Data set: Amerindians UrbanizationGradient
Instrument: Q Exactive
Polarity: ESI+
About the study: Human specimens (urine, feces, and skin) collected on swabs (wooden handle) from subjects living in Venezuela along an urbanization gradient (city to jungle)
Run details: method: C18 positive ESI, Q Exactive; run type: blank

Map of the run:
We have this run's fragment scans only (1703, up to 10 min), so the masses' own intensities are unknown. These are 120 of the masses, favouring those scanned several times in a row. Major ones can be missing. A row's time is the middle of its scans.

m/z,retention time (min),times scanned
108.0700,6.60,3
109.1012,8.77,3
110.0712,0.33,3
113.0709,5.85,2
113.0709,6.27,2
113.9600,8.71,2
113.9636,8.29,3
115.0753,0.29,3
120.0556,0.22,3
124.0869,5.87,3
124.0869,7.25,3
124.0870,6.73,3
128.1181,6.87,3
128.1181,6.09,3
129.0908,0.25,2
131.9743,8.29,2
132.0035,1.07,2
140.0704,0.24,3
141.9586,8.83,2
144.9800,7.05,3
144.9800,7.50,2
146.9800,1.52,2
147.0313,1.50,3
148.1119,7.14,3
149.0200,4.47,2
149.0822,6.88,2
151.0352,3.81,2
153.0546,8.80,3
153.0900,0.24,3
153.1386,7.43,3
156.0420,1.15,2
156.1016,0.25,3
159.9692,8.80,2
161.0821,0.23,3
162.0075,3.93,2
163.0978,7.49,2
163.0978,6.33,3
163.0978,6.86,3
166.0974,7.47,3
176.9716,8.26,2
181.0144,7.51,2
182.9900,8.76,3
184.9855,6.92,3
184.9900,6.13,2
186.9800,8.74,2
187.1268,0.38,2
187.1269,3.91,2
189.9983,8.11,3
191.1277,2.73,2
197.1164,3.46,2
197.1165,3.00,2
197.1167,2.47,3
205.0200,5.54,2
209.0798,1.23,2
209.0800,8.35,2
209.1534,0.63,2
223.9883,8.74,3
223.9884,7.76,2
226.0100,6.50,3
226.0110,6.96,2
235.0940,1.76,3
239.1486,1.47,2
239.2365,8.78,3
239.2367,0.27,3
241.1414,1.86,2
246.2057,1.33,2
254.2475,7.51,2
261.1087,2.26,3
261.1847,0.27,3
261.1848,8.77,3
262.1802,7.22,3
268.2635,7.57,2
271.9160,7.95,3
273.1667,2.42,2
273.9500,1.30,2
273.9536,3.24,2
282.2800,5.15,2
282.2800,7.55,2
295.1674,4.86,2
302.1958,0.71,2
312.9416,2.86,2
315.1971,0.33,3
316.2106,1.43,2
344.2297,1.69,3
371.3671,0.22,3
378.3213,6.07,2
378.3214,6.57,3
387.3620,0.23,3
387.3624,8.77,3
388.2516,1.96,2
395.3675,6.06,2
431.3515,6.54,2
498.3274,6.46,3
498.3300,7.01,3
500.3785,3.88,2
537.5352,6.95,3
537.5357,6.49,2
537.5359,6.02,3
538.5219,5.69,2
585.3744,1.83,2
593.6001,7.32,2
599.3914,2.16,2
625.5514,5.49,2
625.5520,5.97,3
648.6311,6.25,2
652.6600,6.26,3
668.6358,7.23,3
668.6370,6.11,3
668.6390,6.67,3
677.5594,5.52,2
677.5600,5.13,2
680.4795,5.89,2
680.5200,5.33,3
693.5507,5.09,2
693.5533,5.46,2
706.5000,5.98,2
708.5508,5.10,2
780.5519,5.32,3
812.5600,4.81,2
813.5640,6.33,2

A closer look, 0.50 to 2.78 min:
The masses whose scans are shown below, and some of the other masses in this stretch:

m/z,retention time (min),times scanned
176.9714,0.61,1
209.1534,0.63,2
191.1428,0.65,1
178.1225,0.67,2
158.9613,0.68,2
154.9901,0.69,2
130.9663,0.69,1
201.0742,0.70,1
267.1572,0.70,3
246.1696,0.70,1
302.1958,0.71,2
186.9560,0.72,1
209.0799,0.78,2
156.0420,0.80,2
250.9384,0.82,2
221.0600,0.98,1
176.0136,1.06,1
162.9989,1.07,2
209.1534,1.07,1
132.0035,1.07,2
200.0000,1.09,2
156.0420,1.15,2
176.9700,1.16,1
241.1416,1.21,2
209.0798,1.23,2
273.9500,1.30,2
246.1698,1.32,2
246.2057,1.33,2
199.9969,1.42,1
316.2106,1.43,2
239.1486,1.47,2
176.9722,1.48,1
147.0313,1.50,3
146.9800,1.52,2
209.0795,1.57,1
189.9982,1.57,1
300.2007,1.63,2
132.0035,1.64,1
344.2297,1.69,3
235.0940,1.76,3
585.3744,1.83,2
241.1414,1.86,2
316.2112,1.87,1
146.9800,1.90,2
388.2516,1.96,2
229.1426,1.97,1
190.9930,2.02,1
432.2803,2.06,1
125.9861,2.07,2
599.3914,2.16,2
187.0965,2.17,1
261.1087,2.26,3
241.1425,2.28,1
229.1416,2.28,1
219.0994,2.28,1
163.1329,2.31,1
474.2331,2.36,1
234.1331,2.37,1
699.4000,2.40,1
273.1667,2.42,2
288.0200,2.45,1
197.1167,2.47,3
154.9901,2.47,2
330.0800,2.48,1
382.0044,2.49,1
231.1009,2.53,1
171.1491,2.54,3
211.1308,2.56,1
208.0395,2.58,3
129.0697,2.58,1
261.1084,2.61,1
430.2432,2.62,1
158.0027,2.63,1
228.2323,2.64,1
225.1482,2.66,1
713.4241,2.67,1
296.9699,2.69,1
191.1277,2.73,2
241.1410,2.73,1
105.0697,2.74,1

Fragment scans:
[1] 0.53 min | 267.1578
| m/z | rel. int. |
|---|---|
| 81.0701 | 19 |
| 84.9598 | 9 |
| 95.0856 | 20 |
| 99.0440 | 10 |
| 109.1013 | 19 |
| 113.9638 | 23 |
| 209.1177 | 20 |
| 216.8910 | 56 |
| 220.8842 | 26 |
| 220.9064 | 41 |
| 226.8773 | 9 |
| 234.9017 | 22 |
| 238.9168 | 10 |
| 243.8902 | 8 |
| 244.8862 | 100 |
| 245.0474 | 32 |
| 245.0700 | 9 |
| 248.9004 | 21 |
Best ion formula, uncertain: C15H23O4+. This scan alone may not settle the call. Some main peaks are unassigned, so the spectrum may be mixed.

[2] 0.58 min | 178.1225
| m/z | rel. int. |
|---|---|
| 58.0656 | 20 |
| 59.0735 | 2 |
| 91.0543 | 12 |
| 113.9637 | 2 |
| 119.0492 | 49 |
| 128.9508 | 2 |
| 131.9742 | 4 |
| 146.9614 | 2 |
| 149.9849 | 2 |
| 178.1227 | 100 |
C11H16NO+; most likely C11H15NO as [M+H]+. No structure assigned. This scan alone may not settle the call.
Peaks:
178.1227 = C11H16NO+ precursor
119.0492 = C8H7O+
91.0543 = C7H7+
58.0656 = C3H8N+

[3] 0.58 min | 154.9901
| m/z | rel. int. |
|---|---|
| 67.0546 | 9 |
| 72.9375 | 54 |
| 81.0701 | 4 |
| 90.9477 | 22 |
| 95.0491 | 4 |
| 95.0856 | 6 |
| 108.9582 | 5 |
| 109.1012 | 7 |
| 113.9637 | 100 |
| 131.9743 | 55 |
Likely inorganic or metal-containing ion.

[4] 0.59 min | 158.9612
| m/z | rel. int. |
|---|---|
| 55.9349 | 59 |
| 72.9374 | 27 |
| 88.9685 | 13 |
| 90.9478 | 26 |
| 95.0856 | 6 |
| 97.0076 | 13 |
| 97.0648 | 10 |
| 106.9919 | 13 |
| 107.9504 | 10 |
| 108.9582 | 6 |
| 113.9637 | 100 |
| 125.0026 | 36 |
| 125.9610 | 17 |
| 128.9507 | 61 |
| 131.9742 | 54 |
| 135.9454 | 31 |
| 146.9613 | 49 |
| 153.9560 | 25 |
Likely inorganic or metal-containing ion.

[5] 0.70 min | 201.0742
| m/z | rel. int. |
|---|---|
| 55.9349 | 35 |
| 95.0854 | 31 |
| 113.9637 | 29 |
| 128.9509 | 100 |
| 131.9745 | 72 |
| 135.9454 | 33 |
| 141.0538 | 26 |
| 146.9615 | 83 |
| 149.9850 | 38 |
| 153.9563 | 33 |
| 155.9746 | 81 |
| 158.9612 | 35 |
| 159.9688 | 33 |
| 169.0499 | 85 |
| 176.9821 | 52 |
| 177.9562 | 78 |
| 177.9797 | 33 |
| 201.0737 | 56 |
Likely inorganic or metal-containing ion.

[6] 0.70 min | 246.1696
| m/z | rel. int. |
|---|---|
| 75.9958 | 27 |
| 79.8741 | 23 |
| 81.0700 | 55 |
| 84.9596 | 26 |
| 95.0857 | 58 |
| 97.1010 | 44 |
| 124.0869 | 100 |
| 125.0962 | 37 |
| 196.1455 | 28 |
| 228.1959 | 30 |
Composition C12H24NO4+; not identified further. This scan alone may not settle the call.

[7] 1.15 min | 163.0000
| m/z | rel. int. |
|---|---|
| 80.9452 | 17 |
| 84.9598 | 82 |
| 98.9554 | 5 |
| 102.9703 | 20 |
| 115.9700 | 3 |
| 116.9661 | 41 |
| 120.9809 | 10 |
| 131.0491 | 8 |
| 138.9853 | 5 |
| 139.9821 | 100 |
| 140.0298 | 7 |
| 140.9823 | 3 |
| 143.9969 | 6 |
Likely inorganic or metal-containing ion.

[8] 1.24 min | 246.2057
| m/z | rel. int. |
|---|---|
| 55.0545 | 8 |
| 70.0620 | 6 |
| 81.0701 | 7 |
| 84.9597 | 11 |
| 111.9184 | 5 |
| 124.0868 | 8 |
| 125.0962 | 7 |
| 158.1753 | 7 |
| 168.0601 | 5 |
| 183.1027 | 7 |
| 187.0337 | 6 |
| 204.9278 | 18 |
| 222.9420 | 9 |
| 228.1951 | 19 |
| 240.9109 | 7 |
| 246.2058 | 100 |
Best ion formula, uncertain: C13H28NO3+.

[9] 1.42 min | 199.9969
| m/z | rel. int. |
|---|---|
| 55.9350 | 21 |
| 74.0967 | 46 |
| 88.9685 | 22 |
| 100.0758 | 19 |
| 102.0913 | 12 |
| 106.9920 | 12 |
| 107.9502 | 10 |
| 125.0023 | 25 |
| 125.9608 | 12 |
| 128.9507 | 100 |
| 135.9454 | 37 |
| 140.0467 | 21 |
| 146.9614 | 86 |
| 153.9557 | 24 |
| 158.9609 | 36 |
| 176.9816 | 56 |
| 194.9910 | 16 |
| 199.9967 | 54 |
Likely inorganic or metal-containing ion.

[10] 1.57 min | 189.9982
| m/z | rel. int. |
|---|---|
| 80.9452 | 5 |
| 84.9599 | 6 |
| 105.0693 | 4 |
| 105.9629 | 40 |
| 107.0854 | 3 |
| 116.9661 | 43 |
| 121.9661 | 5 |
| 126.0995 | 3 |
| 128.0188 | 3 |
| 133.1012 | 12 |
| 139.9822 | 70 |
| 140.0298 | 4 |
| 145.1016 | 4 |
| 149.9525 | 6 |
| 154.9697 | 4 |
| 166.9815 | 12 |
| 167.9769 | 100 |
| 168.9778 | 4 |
Likely inorganic or metal-containing ion.

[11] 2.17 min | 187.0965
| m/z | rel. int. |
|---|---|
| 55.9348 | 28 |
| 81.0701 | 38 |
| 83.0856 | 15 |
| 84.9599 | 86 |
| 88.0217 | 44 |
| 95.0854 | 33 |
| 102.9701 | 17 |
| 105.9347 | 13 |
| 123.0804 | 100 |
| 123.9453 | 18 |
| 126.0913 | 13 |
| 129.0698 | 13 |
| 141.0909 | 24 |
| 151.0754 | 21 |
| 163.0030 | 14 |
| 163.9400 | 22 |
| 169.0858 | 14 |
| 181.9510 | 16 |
C9H15O4+; most likely C9H14O4 as [M+H]+. No structure assigned. Some main peaks are unassigned, so the spectrum may be mixed.

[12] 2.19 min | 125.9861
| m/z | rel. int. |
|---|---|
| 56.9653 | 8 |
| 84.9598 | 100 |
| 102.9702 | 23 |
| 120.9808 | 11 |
Probably not a sample metabolite as such: calcium adduct ion, CaC3H4NO2+.

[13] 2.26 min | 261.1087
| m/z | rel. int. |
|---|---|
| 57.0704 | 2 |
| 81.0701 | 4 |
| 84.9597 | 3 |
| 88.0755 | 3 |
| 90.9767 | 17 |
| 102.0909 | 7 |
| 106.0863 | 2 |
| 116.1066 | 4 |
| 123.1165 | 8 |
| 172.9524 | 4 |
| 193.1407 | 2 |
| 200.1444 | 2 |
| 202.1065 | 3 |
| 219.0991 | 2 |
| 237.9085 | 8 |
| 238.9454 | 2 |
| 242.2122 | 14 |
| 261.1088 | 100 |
Best ion formula, uncertain: C13H18NaO4+. This spectrum alone may not be enough to confirm it.

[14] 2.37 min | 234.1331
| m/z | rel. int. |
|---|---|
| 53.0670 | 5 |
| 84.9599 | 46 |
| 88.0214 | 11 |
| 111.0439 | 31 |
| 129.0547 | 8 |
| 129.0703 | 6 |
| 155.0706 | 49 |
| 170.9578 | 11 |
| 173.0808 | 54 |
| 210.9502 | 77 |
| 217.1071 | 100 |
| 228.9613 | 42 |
Tentatively Lactone G (AA-DEG), O=C1CCCCC(=O)OCCOCCO1 (C10H16O5, [M+NH4]+).
Peaks:
217.1071 = C10H17O5+
173.0808 = C8H13O4+
155.0706 = C8H11O3+
129.0547 = C6H9O3+
111.0439 = C6H7O2+
Ranked candidates for C10H16O5 [M+NH4]+:
Lactone G (AA-DEG), O=C1CCCCC(=O)OCCOCCO1: 0.60
none of these: 0.40

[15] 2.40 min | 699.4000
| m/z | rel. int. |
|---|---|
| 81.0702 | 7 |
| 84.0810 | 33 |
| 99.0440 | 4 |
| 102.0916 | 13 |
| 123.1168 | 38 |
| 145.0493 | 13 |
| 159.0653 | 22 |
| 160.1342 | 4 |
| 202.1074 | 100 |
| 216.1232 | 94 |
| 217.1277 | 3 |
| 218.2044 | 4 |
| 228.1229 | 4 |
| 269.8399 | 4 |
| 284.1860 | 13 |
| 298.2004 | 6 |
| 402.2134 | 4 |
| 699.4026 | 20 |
Fragments with one fitting formula: 123.1168 C9H15+, 84.0810 C5H10N+, 81.0702 C6H9+. Often a marker: 84.0810 (lysine or pipecolate immonium); isomers are possible.

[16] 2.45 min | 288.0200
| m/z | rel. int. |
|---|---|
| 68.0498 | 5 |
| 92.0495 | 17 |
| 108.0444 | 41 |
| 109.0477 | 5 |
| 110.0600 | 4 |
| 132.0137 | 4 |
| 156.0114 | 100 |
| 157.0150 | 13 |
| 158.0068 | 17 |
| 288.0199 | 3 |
Tentatively Cc1onc(NS(=O)(=O)c2ccc(N)cc2)c1Cl (C10H10ClN3O3S, [M+H]+).
Peaks:
288.0199 = C10H11ClN3O3S+ precursor
156.0114 = C6H6NO2S+
110.0600 = C6H8NO+
108.0444 = C6H6NO+
92.0495 = C6H6N+
68.0498 = C4H6N+
Ranked candidates for C10H10ClN3O3S [M+H]+:
Cc1onc(NS(=O)(=O)c2ccc(N)cc2)c1Cl: 0.67
none of these: 0.33

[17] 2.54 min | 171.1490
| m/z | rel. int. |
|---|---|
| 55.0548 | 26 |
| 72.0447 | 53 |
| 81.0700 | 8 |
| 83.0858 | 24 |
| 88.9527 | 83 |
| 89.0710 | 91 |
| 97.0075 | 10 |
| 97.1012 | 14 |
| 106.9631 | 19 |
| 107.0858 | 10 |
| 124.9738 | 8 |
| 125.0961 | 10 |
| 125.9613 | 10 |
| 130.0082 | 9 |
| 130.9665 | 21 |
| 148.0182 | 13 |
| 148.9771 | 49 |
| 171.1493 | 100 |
C9H19N2O+; most likely C9H18N2O as [M+H]+. No structure assigned.
Peaks:
171.1493 = C9H19N2O+ precursor
125.0961 = C8H13O+
107.0858 = C8H11+
97.1012 = C7H13+
89.0710 = C3H9N2O+
83.0858 = C6H11+
81.0700 = C6H9+
72.0447 = C3H6NO+
55.0548 = C4H7+
Ranked candidates for C9H18N2O [M+H]+:
3-Cyclohexyl-1,1-dimethylurea, CN(C)C(=O)NC1CCCCC1: 0.14
none of these: 0.86

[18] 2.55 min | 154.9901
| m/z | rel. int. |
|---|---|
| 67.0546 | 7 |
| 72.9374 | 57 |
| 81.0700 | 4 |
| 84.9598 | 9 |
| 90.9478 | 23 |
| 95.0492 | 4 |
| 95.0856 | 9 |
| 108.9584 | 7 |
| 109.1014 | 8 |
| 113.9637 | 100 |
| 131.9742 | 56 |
Likely inorganic or metal-containing ion.

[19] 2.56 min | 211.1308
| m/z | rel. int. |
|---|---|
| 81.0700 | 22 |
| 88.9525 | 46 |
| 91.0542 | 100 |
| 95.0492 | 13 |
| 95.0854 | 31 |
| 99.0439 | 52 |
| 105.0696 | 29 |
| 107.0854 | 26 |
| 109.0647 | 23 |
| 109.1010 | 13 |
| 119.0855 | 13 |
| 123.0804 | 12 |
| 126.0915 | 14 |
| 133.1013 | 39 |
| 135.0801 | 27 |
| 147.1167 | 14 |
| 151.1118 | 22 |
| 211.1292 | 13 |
Fragments with one fitting formula: 147.1167 C11H15+, 109.1010 C8H13+, 107.0854 C8H11+, 105.0696 C8H9+, 95.0854 C7H11+.

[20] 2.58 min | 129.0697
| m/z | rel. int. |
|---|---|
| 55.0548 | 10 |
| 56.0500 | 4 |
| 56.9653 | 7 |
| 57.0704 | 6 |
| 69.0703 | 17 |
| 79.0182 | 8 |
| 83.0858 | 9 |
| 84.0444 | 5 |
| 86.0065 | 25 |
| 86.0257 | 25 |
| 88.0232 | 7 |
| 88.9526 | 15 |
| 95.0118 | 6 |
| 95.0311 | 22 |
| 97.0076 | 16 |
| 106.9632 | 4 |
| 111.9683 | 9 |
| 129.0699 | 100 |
Best ion formula, uncertain: C10H9+.

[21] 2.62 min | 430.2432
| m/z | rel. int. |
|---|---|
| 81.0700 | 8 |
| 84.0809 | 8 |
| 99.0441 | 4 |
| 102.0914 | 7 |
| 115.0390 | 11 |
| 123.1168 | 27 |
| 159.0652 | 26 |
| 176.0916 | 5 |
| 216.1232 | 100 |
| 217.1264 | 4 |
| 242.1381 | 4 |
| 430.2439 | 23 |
Likely COC(=O)CCC(=O)OCCN1C(C)(C)CC(OC(=O)CCC(=O)OC)CC1(C)C (C21H35NO8, [M+H]+). Class: Carboxylic acids and derivatives.
Peaks:
430.2439 = C21H36NO8+ precursor
216.1232 = C10H18NO4+
176.0916 = C7H14NO4+
159.0652 = C7H11O4+
123.1168 = C9H15+
115.0390 = C5H7O3+
102.0914 = C5H12NO+
99.0441 = C5H7O2+
84.0809 = C5H10N+ tetrahydropyridinium (piperidine type)
81.0700 = C6H9+
Ranked candidates for C21H35NO8 [M+H]+:
COC(=O)CCC(=O)OCCN1C(C)(C)CC(OC(=O)CCC(=O)OC)CC1(C)C: 0.78
none of these: 0.22

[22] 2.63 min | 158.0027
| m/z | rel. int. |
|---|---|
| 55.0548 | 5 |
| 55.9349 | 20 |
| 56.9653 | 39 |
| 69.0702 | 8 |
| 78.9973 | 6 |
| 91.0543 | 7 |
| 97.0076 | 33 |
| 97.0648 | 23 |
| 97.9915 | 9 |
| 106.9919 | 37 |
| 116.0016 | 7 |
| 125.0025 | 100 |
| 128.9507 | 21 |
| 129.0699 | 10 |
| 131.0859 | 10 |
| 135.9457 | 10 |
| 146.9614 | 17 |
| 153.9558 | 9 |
No annotation.

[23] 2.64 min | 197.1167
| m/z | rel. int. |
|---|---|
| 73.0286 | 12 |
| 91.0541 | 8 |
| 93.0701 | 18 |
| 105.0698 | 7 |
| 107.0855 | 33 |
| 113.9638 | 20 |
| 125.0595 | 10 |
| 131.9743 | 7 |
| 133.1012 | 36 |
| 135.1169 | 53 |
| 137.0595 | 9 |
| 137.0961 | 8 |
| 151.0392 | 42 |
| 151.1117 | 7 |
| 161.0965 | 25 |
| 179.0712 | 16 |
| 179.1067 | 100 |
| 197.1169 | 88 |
Best ion formula, uncertain: C11H17O3+.
Peaks:
197.1169 = C11H17O3+ precursor
179.1067 = C11H15O2+
161.0965 = C11H13O+
151.1117 = C10H15O+
137.0961 = C9H13O+
137.0595 = C8H9O2+
135.1169 = C10H15+
133.1012 = C10H13+
125.0595 = C7H9O2+
107.0855 = C8H11+
105.0698 = C8H9+
93.0701 = C7H9+
91.0541 = C7H7+
73.0286 = C3H5O2+
Ranked candidates for C11H16O3 [M+H]+:
Loliolide, CC1(C)CC(O)CC2(C)OC(=O)C=C12: 0.11
none of these: 0.89

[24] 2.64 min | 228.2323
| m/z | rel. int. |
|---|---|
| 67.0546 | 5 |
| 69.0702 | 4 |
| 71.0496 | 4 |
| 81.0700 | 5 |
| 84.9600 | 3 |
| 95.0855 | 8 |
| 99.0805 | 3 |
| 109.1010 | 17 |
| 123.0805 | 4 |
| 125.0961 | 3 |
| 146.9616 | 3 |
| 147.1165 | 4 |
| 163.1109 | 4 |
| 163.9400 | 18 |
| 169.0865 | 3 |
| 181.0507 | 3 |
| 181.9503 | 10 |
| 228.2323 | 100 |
Best ion formula, uncertain: C14H30NO+. This spectrum alone may not be enough to confirm it.

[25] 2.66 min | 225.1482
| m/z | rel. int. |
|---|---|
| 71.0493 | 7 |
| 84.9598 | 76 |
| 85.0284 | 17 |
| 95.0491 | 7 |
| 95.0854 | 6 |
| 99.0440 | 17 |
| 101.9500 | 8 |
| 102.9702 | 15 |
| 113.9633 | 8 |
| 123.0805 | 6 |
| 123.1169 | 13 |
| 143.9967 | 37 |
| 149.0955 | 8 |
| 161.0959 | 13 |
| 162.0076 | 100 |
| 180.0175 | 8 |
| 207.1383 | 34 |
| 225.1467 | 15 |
C13H21O3+; most likely C13H20O3 as [M+H]+. No structure assigned. Some main peaks are unassigned, so the spectrum may be mixed.

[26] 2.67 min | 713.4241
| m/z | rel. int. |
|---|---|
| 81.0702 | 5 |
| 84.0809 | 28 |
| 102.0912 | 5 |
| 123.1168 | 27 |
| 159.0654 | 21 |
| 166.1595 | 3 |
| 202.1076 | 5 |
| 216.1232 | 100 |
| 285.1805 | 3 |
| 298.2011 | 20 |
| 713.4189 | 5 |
Best ion formula, uncertain: C36H61N2O12+.
Peaks:
713.4189 = C36H61N2O12+ precursor
298.2011 = C16H28NO4+
216.1232 = C10H18NO4+
202.1076 = C9H16NO4+
159.0654 = C7H11O4+
123.1168 = C9H15+
102.0912 = C5H12NO+
84.0809 = C5H10N+
81.0702 = C6H9+

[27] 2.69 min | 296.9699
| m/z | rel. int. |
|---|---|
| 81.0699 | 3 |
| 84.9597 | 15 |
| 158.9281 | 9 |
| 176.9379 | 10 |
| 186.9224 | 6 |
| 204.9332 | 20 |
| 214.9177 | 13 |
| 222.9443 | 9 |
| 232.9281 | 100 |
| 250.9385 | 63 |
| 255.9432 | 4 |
Likely inorganic or metal-containing ion.

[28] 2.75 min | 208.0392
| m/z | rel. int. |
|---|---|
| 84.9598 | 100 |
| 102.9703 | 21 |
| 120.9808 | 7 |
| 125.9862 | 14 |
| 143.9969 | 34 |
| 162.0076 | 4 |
Probably not a sample metabolite as such: calcium adduct ion, CaC7H10N3O2+.

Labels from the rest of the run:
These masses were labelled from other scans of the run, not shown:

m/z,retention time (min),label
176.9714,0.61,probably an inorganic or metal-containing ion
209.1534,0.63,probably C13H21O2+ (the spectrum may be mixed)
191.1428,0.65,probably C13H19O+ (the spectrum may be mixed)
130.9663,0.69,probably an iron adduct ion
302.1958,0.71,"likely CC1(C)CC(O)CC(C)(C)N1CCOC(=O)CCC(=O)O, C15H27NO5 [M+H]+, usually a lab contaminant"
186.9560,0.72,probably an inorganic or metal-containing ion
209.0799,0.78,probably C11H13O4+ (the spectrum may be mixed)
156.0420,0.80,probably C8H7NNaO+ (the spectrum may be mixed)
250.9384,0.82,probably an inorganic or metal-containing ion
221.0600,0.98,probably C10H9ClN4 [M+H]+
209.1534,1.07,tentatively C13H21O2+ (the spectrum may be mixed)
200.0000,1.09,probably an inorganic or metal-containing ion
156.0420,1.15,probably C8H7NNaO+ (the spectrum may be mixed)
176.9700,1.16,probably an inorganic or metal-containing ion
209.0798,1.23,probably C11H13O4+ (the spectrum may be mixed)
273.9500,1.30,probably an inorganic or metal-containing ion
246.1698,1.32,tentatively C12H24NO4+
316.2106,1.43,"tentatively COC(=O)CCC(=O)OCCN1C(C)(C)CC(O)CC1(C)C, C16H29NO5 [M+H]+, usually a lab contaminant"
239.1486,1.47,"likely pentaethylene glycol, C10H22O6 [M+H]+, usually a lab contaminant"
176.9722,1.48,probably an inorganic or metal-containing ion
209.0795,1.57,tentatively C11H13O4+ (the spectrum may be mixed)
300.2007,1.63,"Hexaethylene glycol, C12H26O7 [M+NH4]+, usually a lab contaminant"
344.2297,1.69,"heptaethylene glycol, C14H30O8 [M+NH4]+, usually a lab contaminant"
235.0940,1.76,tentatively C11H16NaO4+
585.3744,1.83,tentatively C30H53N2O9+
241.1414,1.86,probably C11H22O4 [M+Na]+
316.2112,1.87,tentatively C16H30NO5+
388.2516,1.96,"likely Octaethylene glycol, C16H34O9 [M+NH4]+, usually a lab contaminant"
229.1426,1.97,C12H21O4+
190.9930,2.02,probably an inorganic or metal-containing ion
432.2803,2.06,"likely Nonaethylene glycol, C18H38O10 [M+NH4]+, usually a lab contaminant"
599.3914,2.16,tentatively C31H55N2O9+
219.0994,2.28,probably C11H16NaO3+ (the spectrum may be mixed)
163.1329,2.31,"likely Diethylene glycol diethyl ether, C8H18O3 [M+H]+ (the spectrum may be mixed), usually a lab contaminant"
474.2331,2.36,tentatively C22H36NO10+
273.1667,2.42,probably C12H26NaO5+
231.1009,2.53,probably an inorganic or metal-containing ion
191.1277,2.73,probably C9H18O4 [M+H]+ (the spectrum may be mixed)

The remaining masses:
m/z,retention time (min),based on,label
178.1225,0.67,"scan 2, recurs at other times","probably C11H15NO [M+H]+ (perhaps background, or a peak's tail)"
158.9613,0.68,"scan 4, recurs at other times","probably an inorganic or metal-containing ion (perhaps background, or a peak's tail)"
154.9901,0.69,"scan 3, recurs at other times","probably an inorganic or metal-containing ion (perhaps background, or a peak's tail)"
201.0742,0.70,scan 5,probably an inorganic or metal-containing ion
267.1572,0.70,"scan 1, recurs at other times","tentatively C15H23O4+ (the spectrum may be mixed) (perhaps background, or a peak's tail)"
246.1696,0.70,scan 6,probably C12H24NO4+
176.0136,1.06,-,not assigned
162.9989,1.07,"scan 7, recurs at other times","probably an inorganic or metal-containing ion (perhaps background, or a peak's tail)"
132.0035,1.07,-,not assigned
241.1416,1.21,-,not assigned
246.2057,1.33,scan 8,tentatively C13H28NO3+
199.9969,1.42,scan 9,probably an inorganic or metal-containing ion
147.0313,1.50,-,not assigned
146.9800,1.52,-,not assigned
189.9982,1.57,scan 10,probably an inorganic or metal-containing ion
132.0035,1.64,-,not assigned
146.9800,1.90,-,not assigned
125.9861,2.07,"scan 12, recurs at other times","probably a calcium adduct ion (perhaps background, or a peak's tail)"
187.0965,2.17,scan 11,probably C9H14O4 [M+H]+ (the spectrum may be mixed)
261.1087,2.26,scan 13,tentatively C13H18NaO4+
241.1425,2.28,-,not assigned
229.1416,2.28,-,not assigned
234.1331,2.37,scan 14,"tentatively Lactone G (AA-DEG), C10H16O5 [M+NH4]+, usually a lab contaminant"
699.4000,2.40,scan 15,not assigned
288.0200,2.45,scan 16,"tentatively Cc1onc(NS(=O)(=O)c2ccc(N)cc2)c1Cl, C10H10ClN3O3S [M+H]+, often an added standard"
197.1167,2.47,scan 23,tentatively C11H17O3+
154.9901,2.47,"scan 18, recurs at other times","probably an inorganic or metal-containing ion (perhaps background, or a peak's tail)"
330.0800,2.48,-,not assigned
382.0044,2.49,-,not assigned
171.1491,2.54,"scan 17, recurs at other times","probably C9H18N2O [M+H]+ (perhaps background, or a peak's tail)"
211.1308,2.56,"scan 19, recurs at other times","not assigned (perhaps background, or a peak's tail)"
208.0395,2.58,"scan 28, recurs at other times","probably a calcium adduct ion (perhaps background, or a peak's tail)"
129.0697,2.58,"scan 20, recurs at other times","tentatively C10H9+ (perhaps background, or a peak's tail)"
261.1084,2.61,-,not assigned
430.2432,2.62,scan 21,"likely COC(=O)CCC(=O)OCCN1C(C)(C)CC(OC(=O)CCC(=O)OC)CC1(C)C, C21H35NO8 [M+H]+, usually a lab contaminant"
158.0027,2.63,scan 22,not assigned
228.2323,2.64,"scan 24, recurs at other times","tentatively C14H30NO+ (perhaps background, or a peak's tail)"
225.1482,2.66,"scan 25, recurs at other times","probably C13H20O3 [M+H]+ (the spectrum may be mixed) (perhaps background, or a peak's tail)"
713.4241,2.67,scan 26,tentatively C36H61N2O12+
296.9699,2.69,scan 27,probably an inorganic or metal-containing ion
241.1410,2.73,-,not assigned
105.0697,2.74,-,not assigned